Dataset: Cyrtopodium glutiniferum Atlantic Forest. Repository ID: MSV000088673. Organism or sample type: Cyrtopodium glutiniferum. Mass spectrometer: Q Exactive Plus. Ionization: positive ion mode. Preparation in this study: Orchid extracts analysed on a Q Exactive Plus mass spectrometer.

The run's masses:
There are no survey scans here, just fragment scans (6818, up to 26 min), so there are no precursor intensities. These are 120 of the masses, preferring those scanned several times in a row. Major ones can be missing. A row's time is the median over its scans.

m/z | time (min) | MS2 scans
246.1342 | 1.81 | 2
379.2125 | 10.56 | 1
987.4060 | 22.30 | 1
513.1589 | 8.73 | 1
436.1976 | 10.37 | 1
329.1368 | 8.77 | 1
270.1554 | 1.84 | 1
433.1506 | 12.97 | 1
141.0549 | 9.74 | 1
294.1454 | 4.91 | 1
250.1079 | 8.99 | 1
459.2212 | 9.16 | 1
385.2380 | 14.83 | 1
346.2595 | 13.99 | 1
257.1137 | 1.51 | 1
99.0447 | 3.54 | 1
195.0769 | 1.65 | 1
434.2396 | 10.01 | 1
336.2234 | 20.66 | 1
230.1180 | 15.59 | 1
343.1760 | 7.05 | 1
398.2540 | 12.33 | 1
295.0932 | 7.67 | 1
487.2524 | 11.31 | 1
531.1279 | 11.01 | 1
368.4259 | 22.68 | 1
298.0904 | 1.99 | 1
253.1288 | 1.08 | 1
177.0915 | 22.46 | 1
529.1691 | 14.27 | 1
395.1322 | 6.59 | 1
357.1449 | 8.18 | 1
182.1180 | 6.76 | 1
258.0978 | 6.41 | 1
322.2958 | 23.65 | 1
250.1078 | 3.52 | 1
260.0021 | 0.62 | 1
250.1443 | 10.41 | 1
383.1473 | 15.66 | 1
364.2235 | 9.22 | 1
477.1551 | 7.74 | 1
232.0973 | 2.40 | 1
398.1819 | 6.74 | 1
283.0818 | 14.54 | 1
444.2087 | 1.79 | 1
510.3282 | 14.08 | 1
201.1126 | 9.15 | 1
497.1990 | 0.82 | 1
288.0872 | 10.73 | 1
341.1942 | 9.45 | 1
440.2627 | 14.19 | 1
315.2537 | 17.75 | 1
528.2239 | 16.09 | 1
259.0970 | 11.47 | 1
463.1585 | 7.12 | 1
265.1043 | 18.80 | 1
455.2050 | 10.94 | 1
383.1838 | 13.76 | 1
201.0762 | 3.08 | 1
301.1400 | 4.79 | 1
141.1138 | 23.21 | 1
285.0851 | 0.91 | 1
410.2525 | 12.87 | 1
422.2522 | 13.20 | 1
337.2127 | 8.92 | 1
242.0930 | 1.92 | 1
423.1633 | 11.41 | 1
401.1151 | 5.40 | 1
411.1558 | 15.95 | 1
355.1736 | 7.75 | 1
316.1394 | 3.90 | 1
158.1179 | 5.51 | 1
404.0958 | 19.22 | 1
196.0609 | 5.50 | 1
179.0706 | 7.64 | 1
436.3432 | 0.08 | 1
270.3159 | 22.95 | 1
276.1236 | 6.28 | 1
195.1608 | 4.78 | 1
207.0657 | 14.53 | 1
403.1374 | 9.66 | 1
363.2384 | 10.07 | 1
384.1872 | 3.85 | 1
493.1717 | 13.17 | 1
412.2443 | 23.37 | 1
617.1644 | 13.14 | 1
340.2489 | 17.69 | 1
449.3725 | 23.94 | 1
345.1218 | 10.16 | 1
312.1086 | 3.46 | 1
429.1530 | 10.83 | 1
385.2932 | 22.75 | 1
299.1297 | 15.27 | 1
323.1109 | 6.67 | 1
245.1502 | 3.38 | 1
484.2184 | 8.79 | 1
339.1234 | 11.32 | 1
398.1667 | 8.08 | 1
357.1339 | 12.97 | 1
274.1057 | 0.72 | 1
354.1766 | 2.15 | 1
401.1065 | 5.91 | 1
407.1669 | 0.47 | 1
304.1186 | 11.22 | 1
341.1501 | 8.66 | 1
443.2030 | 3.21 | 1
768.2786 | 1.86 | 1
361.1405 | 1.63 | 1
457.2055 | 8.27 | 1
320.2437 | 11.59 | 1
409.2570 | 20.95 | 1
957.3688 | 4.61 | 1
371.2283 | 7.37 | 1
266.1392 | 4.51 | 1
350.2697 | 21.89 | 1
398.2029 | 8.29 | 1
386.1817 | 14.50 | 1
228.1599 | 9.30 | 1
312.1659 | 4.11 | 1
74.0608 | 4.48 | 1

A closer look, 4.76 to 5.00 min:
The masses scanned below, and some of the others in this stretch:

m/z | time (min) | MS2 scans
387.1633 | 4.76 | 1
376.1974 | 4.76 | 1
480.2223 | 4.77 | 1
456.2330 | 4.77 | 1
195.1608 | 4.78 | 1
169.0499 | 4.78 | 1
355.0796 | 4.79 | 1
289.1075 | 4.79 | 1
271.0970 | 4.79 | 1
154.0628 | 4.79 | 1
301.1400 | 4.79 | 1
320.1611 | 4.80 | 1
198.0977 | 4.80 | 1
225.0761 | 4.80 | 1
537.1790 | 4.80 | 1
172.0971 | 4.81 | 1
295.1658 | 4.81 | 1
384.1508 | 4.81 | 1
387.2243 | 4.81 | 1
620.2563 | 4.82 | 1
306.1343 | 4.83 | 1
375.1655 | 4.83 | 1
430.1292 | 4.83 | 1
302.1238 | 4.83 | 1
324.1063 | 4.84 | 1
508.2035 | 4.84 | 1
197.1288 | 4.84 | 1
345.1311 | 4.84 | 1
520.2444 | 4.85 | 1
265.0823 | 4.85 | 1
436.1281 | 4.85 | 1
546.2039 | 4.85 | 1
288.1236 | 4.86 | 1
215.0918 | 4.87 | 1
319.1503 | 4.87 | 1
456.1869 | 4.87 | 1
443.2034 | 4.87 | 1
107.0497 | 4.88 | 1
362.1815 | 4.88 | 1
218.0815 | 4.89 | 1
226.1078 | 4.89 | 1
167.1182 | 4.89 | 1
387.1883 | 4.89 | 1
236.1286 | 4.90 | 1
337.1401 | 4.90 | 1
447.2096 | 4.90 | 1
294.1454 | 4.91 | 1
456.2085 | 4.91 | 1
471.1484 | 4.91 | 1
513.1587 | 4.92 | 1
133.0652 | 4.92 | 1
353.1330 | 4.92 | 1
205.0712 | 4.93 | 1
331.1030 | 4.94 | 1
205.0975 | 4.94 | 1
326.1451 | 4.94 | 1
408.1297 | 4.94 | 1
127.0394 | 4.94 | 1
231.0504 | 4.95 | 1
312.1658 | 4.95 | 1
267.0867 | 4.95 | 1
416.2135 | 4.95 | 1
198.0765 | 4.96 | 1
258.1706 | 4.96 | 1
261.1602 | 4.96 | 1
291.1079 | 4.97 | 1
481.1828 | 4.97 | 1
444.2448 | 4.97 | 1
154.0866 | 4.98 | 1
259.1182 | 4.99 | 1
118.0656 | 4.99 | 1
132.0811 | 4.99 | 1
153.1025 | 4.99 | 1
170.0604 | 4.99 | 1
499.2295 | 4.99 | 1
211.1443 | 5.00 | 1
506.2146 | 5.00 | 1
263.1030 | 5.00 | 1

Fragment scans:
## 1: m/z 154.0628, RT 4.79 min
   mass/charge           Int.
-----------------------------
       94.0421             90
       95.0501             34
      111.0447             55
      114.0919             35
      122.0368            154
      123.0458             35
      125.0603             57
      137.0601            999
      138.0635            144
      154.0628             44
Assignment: Losses from the precursor: CH4O to 122.0368. Low-mass fragments fit 125.0603 C7H9O2+, 111.0447 C6H7O2+. No confident formula. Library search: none.

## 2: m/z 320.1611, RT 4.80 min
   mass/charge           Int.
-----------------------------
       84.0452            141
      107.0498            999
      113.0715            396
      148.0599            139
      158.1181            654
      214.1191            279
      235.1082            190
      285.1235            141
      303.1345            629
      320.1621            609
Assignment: Tentative composition C16H22N3O4+. This spectrum alone may not be enough to confirm it.
Ranked candidates for C16H21N3O4 [M+H]+: Gly-Phe-Pro, NCC(=O)NC(Cc1ccccc1)C(=O)N1CCCC1C(=O)O, p=0.07; Gly-Pro-Phe, NCC(=O)N1CCCC1C(=O)NC(Cc1ccccc1)C(=O)O, p=0.03; none of these, p=0.90
Fragment ions: m/z 84.0452 C4H6NO+; m/z 107.0498 C7H7O+; m/z 113.0715 C5H9N2O+; m/z 158.1181 C8H16NO2+; m/z 214.1191 C9H16N3O3+; m/z 235.1082 C12H15N2O3+ (loss of C4H7NO); m/z 320.1621 C16H22N3O4+ precursor

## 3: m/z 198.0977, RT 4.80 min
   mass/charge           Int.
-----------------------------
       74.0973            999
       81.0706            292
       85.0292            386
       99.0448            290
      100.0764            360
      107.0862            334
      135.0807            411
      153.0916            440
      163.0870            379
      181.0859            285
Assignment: Tentative composition C6H16NO6+.

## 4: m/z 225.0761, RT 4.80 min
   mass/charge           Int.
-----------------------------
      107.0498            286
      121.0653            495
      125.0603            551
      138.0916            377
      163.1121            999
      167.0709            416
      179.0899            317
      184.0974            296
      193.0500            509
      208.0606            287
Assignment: Ion C11H13O5+, likely [M+H]+ of C11H12O5; structure open.
Fragment ions: m/z 107.0498 C7H7O+; m/z 121.0653 C8H9O+; m/z 125.0603 C7H9O2+; m/z 167.0709 C9H11O3+ (loss of C2H2O2); m/z 193.0500 C10H9O4+ (loss of CH4O)

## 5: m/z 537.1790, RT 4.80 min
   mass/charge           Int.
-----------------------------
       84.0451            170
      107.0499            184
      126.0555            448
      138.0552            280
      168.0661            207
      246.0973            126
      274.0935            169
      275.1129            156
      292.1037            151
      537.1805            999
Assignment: Low-mass fragments fit 168.0661 C8H10NO3+, 126.0555 C6H8NO2+, 107.0499 C7H7O+, 84.0451 C4H6NO+. No confident formula. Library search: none.

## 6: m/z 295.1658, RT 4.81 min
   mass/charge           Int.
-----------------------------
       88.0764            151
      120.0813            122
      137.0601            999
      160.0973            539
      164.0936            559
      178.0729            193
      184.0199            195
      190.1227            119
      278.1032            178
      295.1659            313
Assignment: Tentative composition C15H23N2O4+.
Fragment ions: m/z 88.0764 C4H10NO+; m/z 120.0813 C8H10N+; m/z 137.0601 C8H9O2+; m/z 160.0973 C7H14NO3+; m/z 164.0936 C6H14NO4+; m/z 190.1227 C12H16NO+; m/z 295.1659 C15H23N2O4+ precursor

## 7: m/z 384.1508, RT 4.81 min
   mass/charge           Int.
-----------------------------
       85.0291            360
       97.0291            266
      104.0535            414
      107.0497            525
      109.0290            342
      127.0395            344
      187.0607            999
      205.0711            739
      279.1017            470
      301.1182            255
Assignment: The ion is C14H26NO11+.
Fragment ions: m/z 85.0291 C4H5O2+; m/z 97.0291 C5H5O2+; m/z 107.0497 C7H7O+; m/z 109.0290 C6H5O2+; m/z 127.0395 C6H7O3+; m/z 187.0607 C8H11O5+; m/z 205.0711 C8H13O6+; m/z 301.1182 C13H19NO7+•

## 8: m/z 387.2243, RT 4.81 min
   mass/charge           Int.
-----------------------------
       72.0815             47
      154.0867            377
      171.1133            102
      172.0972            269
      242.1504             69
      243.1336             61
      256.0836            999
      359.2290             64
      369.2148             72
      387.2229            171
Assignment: Ion C17H31N4O6+, likely [M+H]+ of C17H30N4O6; structure open. This scan alone may not settle the call.
Fragment ions: m/z 72.0815 C4H10N+; m/z 154.0867 C8H12NO2+; m/z 171.1133 C8H15N2O2+; m/z 172.0972 C8H14NO3+; m/z 242.1504 C11H20N3O3+; m/z 256.0836 C11H14NO6+; m/z 369.2148 C17H29N4O5+ (loss of H2O); m/z 387.2229 C17H31N4O6+ precursor

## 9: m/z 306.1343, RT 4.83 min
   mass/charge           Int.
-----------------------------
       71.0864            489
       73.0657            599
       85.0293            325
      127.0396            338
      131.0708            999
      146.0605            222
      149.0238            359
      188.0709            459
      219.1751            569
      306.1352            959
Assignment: Tentative composition C16H20NO5+.
Fragment ions: m/z 71.0864 C5H11+; m/z 73.0657 C4H9O+; m/z 85.0293 C4H5O2+; m/z 127.0396 C6H7O3+; m/z 131.0708 C6H11O3+; m/z 146.0605 C9H8NO+; m/z 149.0238 C8H5O3+; m/z 188.0709 C11H10NO2+; m/z 306.1352 C16H20NO5+ precursor

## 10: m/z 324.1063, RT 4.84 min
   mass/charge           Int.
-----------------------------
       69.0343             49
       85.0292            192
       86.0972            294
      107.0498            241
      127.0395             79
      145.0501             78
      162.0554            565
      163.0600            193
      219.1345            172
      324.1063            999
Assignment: Ion C13H19NNaO7+, likely [M+Na]+ of C13H19NO7; structure open. Another ion of the same compound would help confirm this.
Fragment ions: m/z 69.0343 C4H5O+; m/z 85.0292 C4H5O2+; m/z 86.0972 C5H12N+; m/z 107.0498 C7H7O+; m/z 127.0395 C6H7O3+; m/z 145.0501 C6H9O4+; m/z 162.0554 C9H8NO2+; m/z 324.1063 C13H19NNaO7+ precursor

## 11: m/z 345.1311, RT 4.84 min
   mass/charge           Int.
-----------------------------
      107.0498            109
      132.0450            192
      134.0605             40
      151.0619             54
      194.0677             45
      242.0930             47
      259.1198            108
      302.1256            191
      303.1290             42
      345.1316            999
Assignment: Losses from the precursor: HNCO to 302.1256. Low-mass fragments fit 151.0619 C6H7N4O+, 107.0498 C7H7O+. Formula candidates: C15H25N2O3S2+ 0.32; C15H17N6O4+ 0.20. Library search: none.

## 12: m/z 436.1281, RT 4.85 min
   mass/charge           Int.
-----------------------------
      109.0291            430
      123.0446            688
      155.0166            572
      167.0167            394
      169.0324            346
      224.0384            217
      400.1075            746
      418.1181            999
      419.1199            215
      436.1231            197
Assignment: Probably not a sample metabolite as such: iron adduct ion, FeC16H30NO9+.

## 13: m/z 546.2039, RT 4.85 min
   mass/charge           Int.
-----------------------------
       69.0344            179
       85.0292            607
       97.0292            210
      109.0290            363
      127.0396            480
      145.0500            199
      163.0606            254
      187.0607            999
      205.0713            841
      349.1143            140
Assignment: Ion C20H36NO16+, likely [M+NH4]+ of C20H32O16; structure open.
Fragment ions: m/z 69.0344 C4H5O+; m/z 85.0292 C4H5O2+; m/z 97.0292 C5H5O2+; m/z 109.0290 C6H5O2+; m/z 127.0396 C6H7O3+; m/z 145.0500 C6H9O4+; m/z 163.0606 C6H11O5+; m/z 187.0607 C8H11O5+; m/z 205.0713 C8H13O6+; m/z 349.1143 C14H21O10+

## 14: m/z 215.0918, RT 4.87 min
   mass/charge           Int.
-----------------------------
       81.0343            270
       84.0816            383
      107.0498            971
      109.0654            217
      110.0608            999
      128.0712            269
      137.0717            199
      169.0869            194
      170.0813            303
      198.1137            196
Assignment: Losses from the precursor: CH2O2 to 169.0869. Low-mass fragments fit 169.0869 C9H13O3+, 137.0717 C7H9N2O+, 110.0608 C6H8NO+, 109.0654 C7H9O+, 107.0498 C7H7O+, 84.0816 C5H10N+, 81.0343 C5H5O+. No confident formula. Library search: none.

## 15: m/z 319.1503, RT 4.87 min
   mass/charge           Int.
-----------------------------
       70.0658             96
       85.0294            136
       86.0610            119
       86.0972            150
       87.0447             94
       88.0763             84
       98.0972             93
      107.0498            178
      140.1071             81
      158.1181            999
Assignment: Elutes with scan 10, and the two masses fit one molecule, C13H19NO7, as [M+Na]+ there and [M+NH4]+ here. That would make the ion C13H23N2O7+.
Fragment ions: m/z 70.0658 C4H8N+; m/z 85.0294 C4H5O2+; m/z 86.0610 C4H8NO+; m/z 86.0972 C5H12N+; m/z 87.0447 C4H7O2+; m/z 88.0763 C4H10NO+; m/z 98.0972 C6H12N+; m/z 107.0498 C7H7O+; m/z 140.1071 C8H14NO+; m/z 158.1181 C8H16NO2+

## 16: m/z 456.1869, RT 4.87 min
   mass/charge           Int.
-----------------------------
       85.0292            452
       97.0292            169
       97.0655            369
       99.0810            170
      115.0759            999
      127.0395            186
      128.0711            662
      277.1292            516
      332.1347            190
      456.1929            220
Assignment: Tentative composition C21H30NO10+. Another ion of the same compound would help confirm this.
Fragment ions: m/z 85.0292 C4H5O2+; m/z 97.0292 C5H5O2+; m/z 97.0655 C6H9O+; m/z 99.0810 C6H11O+; m/z 115.0759 C6H11O2+; m/z 127.0395 C6H7O3+; m/z 128.0711 C6H10NO2+; m/z 277.1292 C12H21O7+; m/z 456.1929 C21H30NO10+ precursor

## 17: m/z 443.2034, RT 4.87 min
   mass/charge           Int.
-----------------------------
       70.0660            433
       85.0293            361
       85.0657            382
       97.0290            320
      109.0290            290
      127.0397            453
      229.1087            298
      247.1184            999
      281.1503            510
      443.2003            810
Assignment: Losses from the precursor: C6H10O5 to 281.1503. Formula candidates: C20H31N2O9+ 0.85. Top candidate: [M+H]+ of C20H30N2O9. Assuming C20H31N2O9+: fragment formulas: 281.1503 C14H21N2O4+, 247.1184 C11H19O6+, 229.1087 C11H17O5+, 127.0397 C6H7O3+, 109.0290 C6H5O2+, 97.0290 C5H5O2+, 85.0657 C5H9O+, 85.0293 C4H5O2+, 70.0660 C4H8N+. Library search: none.

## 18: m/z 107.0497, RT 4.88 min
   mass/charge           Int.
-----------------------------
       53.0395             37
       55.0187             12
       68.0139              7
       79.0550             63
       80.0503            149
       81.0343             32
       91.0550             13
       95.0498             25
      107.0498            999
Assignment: The ion is C7H7O+.
Fragment ions: m/z 53.0395 C4H5+ (loss of C3H2O); m/z 55.0187 C3H3O+ (loss of C4H4); m/z 79.0550 C6H7+ (loss of CO); m/z 81.0343 C5H5O+ (loss of C2H2); m/z 107.0498 C7H7O+ precursor

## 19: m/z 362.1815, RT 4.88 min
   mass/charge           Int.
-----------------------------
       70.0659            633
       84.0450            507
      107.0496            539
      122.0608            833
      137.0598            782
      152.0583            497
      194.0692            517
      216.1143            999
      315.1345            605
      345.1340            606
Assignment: Tentative composition C16H28NO8+. This scan alone may not settle the call.
Fragment ions: m/z 107.0496 C7H7O+; m/z 137.0598 C8H9O2+

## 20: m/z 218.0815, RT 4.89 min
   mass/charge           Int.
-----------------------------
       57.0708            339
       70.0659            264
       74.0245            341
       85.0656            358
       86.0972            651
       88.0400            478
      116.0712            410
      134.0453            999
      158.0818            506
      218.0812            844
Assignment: Tentative composition C12H12NO3+. This scan alone may not settle the call.

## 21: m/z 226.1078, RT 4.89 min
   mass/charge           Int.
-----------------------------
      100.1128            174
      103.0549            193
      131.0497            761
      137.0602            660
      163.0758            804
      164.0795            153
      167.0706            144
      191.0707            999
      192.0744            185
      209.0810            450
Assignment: The ion is C11H16NO4+.
Fragment ions: m/z 103.0549 C8H7+; m/z 131.0497 C9H7O+; m/z 137.0602 C8H9O2+ (loss of C3H7NO2); m/z 163.0758 C10H11O2+ (loss of CH5NO2); m/z 167.0706 C9H11O3+ (loss of C2H5NO); m/z 191.0707 C11H11O3+ (loss of H2O + NH3); m/z 209.0810 C11H13O4+ (loss of NH3)

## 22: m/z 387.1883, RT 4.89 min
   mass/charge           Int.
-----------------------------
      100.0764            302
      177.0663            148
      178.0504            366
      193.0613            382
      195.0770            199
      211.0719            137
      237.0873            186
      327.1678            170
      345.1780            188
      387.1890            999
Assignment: Ion C16H27N4O7+, likely [M+H]+ of C16H26N4O7; structure open.
Fragment ions: m/z 100.0764 C5H10NO+; m/z 177.0663 C9H9N2O2+; m/z 178.0504 C9H8NO3+; m/z 193.0613 C9H9N2O3+; m/z 195.0770 C9H11N2O3+; m/z 211.0719 C9H11N2O4+; m/z 237.0873 C11H13N2O4+; m/z 327.1678 C14H23N4O5+ (loss of C2H4O2); m/z 345.1780 C14H25N4O6+ (loss of C2H2O); m/z 387.1890 C16H27N4O7+ precursor

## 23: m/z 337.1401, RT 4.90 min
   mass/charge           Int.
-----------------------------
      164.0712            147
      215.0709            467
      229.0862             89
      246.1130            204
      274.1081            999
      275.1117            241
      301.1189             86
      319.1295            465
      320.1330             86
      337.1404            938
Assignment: Tentative composition C16H21N2O6+.
Fragment ions: m/z 164.0712 C9H10NO2+; m/z 215.0709 C13H11O3+; m/z 246.1130 C14H16NO3+ (loss of C2H5NO3); m/z 274.1081 C15H16NO4+ (loss of CH5NO2); m/z 337.1404 C16H21N2O6+ precursor

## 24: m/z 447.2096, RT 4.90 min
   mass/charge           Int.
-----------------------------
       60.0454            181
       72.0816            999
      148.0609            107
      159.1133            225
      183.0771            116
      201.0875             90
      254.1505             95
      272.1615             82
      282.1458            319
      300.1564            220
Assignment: Ion C18H31N4O9+, likely [M+H]+ of C18H30N4O9; structure open. Likely class: Carboxylic acids and derivatives.
Ranked candidates for C18H30N4O9 [M+H]+: CC(=O)NC(C)C(=O)NC(CO)C(=O)NC(C(=O)NC(CCC(=O)O)C(=O)O)C(C)C (in silico), p=0.14; none of these, p=0.86
Fragment ions: m/z 60.0454 C2H6NO+; m/z 72.0816 C4H10N+; m/z 148.0609 C5H10NO4+; m/z 159.1133 C7H15N2O2+; m/z 183.0771 C8H11N2O3+; m/z 201.0875 C8H13N2O4+; m/z 254.1505 C12H20N3O3+; m/z 272.1615 C12H22N3O4+; m/z 282.1458 C13H20N3O4+; m/z 300.1564 C13H22N3O5+

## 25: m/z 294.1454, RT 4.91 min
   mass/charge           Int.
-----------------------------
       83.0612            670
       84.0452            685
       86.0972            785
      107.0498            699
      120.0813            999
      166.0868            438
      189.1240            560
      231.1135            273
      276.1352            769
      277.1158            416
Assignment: [M+H]+ of C14H19N3O4; a weak lead is Gln-Phe, NC(=O)CCC(N)C(=O)NC(Cc1ccccc1)C(=O)O or something close to it. Likely class: Carboxylic acids and derivatives.
Fragment ions: m/z 83.0612 C4H7N2+; m/z 84.0452 C4H6NO+; m/z 86.0972 C5H12N+; m/z 107.0498 C7H7O+; m/z 120.0813 C8H10N+; m/z 166.0868 C9H12NO2+; m/z 189.1240 C8H17N2O3+; m/z 231.1135 C13H15N2O2+ (loss of CH5NO2); m/z 276.1352 C14H18N3O3+ (loss of H2O)

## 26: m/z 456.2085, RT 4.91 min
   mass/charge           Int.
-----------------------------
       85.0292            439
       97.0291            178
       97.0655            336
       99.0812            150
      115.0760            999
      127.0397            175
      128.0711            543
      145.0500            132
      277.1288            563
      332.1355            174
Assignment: The ion is C18H34NO12+.
Fragment ions: m/z 85.0292 C4H5O2+; m/z 97.0291 C5H5O2+; m/z 97.0655 C6H9O+; m/z 99.0812 C6H11O+; m/z 115.0760 C6H11O2+; m/z 127.0397 C6H7O3+; m/z 145.0500 C6H9O4+; m/z 277.1288 C12H21O7+

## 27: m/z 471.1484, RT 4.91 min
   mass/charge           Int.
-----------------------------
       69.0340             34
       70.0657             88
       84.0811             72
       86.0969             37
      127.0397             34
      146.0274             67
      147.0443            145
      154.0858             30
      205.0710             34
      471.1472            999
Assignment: Low-mass fragments fit 127.0397 C6H7O3+, 86.0969 C5H12N+, 84.0811 C5H10N+, 70.0657 C4H8N+, 69.0340 C4H5O+. No confident formula. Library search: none.

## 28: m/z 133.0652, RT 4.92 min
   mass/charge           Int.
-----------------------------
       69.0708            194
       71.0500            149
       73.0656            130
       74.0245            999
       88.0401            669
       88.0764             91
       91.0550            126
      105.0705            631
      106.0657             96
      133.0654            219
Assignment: The ion is C9H9O+. Possibly formed in the source.

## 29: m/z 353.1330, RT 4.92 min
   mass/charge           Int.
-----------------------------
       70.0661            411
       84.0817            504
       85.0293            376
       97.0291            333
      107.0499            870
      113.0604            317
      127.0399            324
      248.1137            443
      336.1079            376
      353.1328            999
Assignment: Losses from the precursor: NH3 to 336.1079. Formula candidates: C14H22N2NaO7+ 0.64. Top candidate: [M+Na]+ of C14H22N2O7. Assuming C14H22N2NaO7+: fragment formulas: 336.1079 C14H19NNaO7+, 248.1137 C10H18NO6+, 127.0399 C6H7O3+, 113.0604 C6H9O2+, 107.0499 C7H7O+, 97.0291 C5H5O2+, 85.0293 C4H5O2+, 84.0817 C5H10N+, 70.0661 C4H8N+. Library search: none.

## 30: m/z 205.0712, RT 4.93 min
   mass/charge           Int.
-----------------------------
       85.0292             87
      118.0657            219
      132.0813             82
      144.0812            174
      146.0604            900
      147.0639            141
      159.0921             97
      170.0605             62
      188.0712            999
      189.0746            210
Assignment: The ion is C8H13O6+. This scan alone may not settle the call. Some main peaks are unassigned, so the spectrum may be mixed.

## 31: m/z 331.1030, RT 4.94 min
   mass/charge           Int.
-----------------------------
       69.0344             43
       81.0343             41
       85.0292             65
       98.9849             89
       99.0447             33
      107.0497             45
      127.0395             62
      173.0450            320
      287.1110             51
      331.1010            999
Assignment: Low-mass fragments fit 127.0395 C6H7O3+, 107.0497 C7H7O+, 99.0447 C5H7O2+, 85.0292 C4H5O2+, 81.0343 C5H5O+. No confident formula. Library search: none.

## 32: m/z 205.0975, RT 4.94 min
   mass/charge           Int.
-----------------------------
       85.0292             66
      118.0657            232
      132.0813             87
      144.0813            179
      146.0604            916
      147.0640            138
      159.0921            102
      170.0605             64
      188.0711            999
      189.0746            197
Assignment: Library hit: Tryptophan; C11H12N2O2; [M+H]+; NC(Cc1c[nH]c2ccccc12)C(=O)O. The isomer O=C(O)CNCc1c[nH]c2ccccc12 fits about as well. Class: Organoheterocyclic compounds > Indoles and derivatives.
Fragment ions: m/z 118.0657 C8H8N+ (loss of C3H5NO2); m/z 132.0813 C9H10N+ (loss of C2H3NO2); m/z 144.0813 C10H10N+ (loss of CH3NO2); m/z 146.0604 C9H8NO+ (loss of C2H5NO); m/z 159.0921 C10H11N2+ (loss of CH2O2); m/z 170.0605 C11H8NO+ (loss of H2O + NH3); m/z 188.0711 C11H10NO2+ (loss of NH3)

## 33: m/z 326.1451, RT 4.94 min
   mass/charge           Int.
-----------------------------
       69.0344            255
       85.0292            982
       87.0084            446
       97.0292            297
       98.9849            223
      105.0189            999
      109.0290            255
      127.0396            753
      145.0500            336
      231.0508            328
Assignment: Ion C12H24NO9+, likely [M+NH4]+ of C12H20O9; structure open. Likely class: Organooxygen compounds.
Ranked candidates for C12H20O9 [M+NH4]+: CC(C)OC1OC(COC(=O)CC(=O)O)C(O)C(O)C1O (in silico), p=0.15; CCCOC1OC(COC(=O)CC(=O)O)C(O)C(O)C1O (in silico), p=0.07; none of these, p=0.78
Fragment ions: m/z 69.0344 C4H5O+; m/z 85.0292 C4H5O2+; m/z 87.0084 C3H3O3+; m/z 97.0292 C5H5O2+; m/z 105.0189 C3H5O4+; m/z 109.0290 C6H5O2+; m/z 127.0396 C6H7O3+; m/z 145.0500 C6H9O4+; m/z 231.0508 C9H11O7+

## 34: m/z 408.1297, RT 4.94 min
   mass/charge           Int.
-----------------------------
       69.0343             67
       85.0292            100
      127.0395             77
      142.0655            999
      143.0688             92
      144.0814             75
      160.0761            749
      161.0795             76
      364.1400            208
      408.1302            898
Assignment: Ion C19H22NO9+, likely [M+H]+ of C19H21NO9; structure open.
Ranked candidates for C19H21NO9 [M+H]+: O=C(O)CC(=O)OCC1OC(OCc2cnc3ccccc3c2)C(O)C(O)C1O (in silico), p=0.06; O=C(O)CC(=O)OCC1OC(OCc2ccc3cccnc3c2)C(O)C(O)C1O (in silico), p=0.04; none of these, p=0.90
Fragment ions: m/z 69.0343 C4H5O+; m/z 85.0292 C4H5O2+; m/z 127.0395 C6H7O3+; m/z 142.0655 C10H8N+; m/z 144.0814 C10H10N+; m/z 160.0761 C10H10NO+; m/z 364.1400 C18H22NO7+ (loss of CO2); m/z 408.1302 C19H22NO9+ precursor

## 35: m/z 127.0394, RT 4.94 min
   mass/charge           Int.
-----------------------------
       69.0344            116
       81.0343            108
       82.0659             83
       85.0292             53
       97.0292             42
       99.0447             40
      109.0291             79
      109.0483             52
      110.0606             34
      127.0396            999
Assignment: The ion is C6H7O3+.
Fragment ions: m/z 69.0344 C4H5O+ (loss of C2H2O2); m/z 81.0343 C5H5O+ (loss of CH2O2); m/z 85.0292 C4H5O2+ (loss of C2H2O); m/z 97.0292 C5H5O2+ (loss of CH2O); m/z 99.0447 C5H7O2+ (loss of CO); m/z 109.0291 C6H5O2+ (loss of H2O); m/z 127.0396 C6H7O3+ precursor

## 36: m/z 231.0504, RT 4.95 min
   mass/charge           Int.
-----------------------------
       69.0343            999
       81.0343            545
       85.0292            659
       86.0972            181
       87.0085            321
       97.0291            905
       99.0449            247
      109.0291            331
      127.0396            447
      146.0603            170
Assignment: Low-mass fragments fit 127.0396 C6H7O3+, 109.0291 C6H5O2+, 99.0449 C5H7O2+, 97.0291 C5H5O2+, 87.0085 C3H3O3+, 85.0292 C4H5O2+, 81.0343 C5H5O+. No confident formula. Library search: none.

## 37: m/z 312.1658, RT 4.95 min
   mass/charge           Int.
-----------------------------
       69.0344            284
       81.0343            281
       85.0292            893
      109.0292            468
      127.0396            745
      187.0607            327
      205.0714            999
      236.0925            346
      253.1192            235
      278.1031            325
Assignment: Ion C12H26NO8+, likely [M+NH4]+ of C12H22O8; structure open.
Ranked candidates for C12H22O8 [M+NH4]+: CC(=O)OCC1OC(OC(C)C(C)O)C(O)C(O)C1O (in silico), p=0.10; none of these, p=0.90
Fragment ions: m/z 69.0344 C4H5O+; m/z 81.0343 C5H5O+; m/z 85.0292 C4H5O2+; m/z 109.0292 C6H5O2+; m/z 127.0396 C6H7O3+

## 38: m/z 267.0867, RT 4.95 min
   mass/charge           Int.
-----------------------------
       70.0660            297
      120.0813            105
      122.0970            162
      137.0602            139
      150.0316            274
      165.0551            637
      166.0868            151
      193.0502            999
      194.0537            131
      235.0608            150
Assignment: Losses from the precursor: CH4O to 235.0608. Low-mass fragments fit 120.0813 C8H10N+. No confident formula. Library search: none.

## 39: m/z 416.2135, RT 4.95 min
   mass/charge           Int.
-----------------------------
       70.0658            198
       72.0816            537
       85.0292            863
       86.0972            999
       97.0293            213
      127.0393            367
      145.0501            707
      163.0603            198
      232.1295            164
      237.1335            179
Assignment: The ion is C16H34NO11+.
Fragment ions: m/z 85.0292 C4H5O2+; m/z 97.0293 C5H5O2+; m/z 127.0393 C6H7O3+; m/z 145.0501 C6H9O4+; m/z 163.0603 C6H11O5+

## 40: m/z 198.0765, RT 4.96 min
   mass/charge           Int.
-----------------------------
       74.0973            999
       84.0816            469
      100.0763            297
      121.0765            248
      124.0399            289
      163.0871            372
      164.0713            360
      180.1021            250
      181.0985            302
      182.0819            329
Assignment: Ion C9H12NO4+, likely [M+H]+ of C9H11NO4; structure open.
Fragment ions: m/z 84.0816 C5H10N+; m/z 100.0763 C5H10NO+ (loss of C4H2O3); m/z 124.0399 C6H6NO2+ (loss of C3H6O2)

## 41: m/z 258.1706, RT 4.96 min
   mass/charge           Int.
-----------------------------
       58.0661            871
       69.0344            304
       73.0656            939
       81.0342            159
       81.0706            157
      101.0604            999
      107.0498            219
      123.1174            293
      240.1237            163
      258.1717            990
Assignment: The ion is C13H24NO4+.
Fragment ions: m/z 58.0661 C3H8N+; m/z 69.0344 C4H5O+; m/z 73.0656 C4H9O+; m/z 81.0342 C5H5O+; m/z 81.0706 C6H9+; m/z 101.0604 C5H9O2+; m/z 107.0498 C7H7O+; m/z 123.1174 C9H15+; m/z 258.1717 C13H24NO4+ precursor

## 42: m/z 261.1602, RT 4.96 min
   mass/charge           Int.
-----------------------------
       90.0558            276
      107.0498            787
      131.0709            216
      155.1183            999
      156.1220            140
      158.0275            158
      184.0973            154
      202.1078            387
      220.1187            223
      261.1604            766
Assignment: Ion C15H21N2O2+, likely [M+H]+ of C15H20N2O2; structure open.
Fragment ions: m/z 90.0558 C3H8NO2+; m/z 107.0498 C7H7O+; m/z 155.1183 C8H15N2O+; m/z 261.1604 C15H21N2O2+ precursor

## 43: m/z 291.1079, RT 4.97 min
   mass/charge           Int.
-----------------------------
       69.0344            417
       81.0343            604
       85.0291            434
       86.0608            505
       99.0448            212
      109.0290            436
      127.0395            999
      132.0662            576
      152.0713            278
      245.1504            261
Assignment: Comes out with scan 33, and together they fit one molecule, C12H20O9, as [M+NH4]+ there and [M+H-H2O]+ here. The ion is then C12H19O8+.
Ranked candidates for C12H20O9 [M+H-H2O]+: CC(C)OC1OC(COC(=O)CC(=O)O)C(O)C(O)C1O (in silico), p=0.10; none of these, p=0.90
Fragment ions: m/z 69.0344 C4H5O+; m/z 81.0343 C5H5O+; m/z 85.0291 C4H5O2+; m/z 99.0448 C5H7O2+; m/z 109.0290 C6H5O2+; m/z 127.0395 C6H7O3+

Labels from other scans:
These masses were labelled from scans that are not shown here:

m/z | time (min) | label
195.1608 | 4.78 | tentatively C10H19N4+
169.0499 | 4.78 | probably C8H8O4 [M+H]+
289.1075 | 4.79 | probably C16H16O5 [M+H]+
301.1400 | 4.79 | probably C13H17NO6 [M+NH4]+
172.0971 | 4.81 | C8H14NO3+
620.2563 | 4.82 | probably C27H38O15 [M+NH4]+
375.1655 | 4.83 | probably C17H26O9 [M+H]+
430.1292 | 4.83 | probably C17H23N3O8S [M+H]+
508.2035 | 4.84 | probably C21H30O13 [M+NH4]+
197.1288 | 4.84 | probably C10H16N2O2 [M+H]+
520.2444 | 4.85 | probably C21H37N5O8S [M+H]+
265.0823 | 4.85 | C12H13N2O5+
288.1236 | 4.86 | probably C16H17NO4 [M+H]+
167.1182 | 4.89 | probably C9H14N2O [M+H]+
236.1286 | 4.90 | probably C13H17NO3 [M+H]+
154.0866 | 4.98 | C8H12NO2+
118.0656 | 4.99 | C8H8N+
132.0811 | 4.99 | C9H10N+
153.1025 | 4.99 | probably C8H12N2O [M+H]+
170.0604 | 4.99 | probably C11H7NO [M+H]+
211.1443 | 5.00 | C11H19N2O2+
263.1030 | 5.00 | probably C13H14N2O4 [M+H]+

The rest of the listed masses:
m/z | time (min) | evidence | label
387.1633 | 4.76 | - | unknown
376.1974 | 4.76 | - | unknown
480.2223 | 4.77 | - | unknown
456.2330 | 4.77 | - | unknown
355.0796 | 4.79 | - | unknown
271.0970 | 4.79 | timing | probably [M+H-H2O]+ of the molecule that gives 289.1075 (C16H16O5)
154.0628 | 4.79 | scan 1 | unknown
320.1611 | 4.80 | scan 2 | tentatively C16H22N3O4+
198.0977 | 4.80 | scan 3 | tentatively C6H16NO6+
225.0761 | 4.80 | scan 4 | probably C11H12O5 [M+H]+
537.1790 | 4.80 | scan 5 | unknown
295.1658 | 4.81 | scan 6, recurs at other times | tentatively C15H23N2O4+ (perhaps background, or a peak's tail)
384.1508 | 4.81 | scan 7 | C14H26NO11+
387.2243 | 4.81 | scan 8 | probably C17H30N4O6 [M+H]+
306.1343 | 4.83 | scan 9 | tentatively C16H20NO5+
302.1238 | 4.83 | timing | probably [M+H]+ of the molecule that gives 324.1063 (C13H19NO7)
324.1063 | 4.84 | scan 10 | probably C13H19NO7 [M+Na]+
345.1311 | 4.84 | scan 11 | unknown
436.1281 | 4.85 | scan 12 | probably an iron adduct ion
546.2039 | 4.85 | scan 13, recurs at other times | probably C20H32O16 [M+NH4]+ (perhaps background, or a peak's tail)
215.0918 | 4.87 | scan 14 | unknown
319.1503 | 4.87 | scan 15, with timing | probably [M+NH4]+ of the molecule that gives 324.1063 (C13H19NO7)
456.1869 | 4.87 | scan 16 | tentatively C21H30NO10+
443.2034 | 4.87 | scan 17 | unknown
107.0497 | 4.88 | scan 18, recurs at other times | C7H7O+ (perhaps background, or a peak's tail)
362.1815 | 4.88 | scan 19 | tentatively C16H28NO8+
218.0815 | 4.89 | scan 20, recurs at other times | tentatively C12H12NO3+ (perhaps background, or a peak's tail)
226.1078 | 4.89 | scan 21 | C11H16NO4+
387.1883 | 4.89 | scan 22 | probably C16H26N4O7 [M+H]+
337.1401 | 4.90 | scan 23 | tentatively C16H21N2O6+
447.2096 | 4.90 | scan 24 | probably C18H30N4O9 [M+H]+
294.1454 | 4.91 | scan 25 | tentatively Gln-Phe or an isomer, C14H19N3O4 [M+H]+
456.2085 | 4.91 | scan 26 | C18H34NO12+
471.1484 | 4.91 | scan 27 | unknown
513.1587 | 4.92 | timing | probably [M+Na]+ of the molecule that gives 508.2035 (C21H30O13)
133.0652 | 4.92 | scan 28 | probably C9H9O+
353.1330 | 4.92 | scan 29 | unknown
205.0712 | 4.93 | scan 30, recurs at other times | probably C8H13O6+ (the spectrum may be mixed) (perhaps background, or a peak's tail)
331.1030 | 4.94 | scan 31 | unknown
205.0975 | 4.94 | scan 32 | putatively Tryptophan or an isomer, C11H12N2O2 [M+H]+
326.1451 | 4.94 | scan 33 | probably C12H20O9 [M+NH4]+
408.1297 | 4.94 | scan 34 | probably C19H21NO9 [M+H]+
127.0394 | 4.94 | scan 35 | C6H7O3+
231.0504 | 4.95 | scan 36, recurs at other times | unknown (perhaps background, or a peak's tail)
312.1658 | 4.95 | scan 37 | probably C12H22O8 [M+NH4]+
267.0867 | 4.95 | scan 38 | unknown
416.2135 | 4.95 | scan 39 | C16H34NO11+
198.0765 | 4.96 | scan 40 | probably C9H11NO4 [M+H]+
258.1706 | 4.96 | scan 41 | C13H24NO4+
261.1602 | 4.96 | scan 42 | probably C15H20N2O2 [M+H]+
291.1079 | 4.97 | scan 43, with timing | probably [M+H-H2O]+ of the molecule that gives 326.1451 (C12H20O9)
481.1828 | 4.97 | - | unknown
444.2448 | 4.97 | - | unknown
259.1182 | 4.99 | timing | probably [M+H-2H2O]+ of the molecule that gives 312.1658 (C12H22O8)
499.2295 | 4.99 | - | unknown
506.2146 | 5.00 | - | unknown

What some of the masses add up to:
- At 4.79 min, 2 masses probably come from one molecule, C16H16O5: 289.1075 [M+H]+ and 271.0970 [M+H-H2O]+.
- At 4.84 min, 3 masses probably come from one molecule, C13H19NO7: 324.1063 [M+Na]+, 302.1238 [M+H]+ and 319.1503 [M+NH4]+.
- At 4.84 min, 2 masses probably come from one molecule, C21H30O13: 508.2035 [M+NH4]+ and 513.1587 [M+Na]+.
- At 4.94 min, 2 masses probably come from one molecule, C12H20O9: 326.1451 [M+NH4]+ and 291.1079 [M+H-H2O]+.
- At 4.95 min, 2 masses probably come from one molecule, C12H22O8: 312.1658 [M+NH4]+ and 259.1182 [M+H-2H2O]+.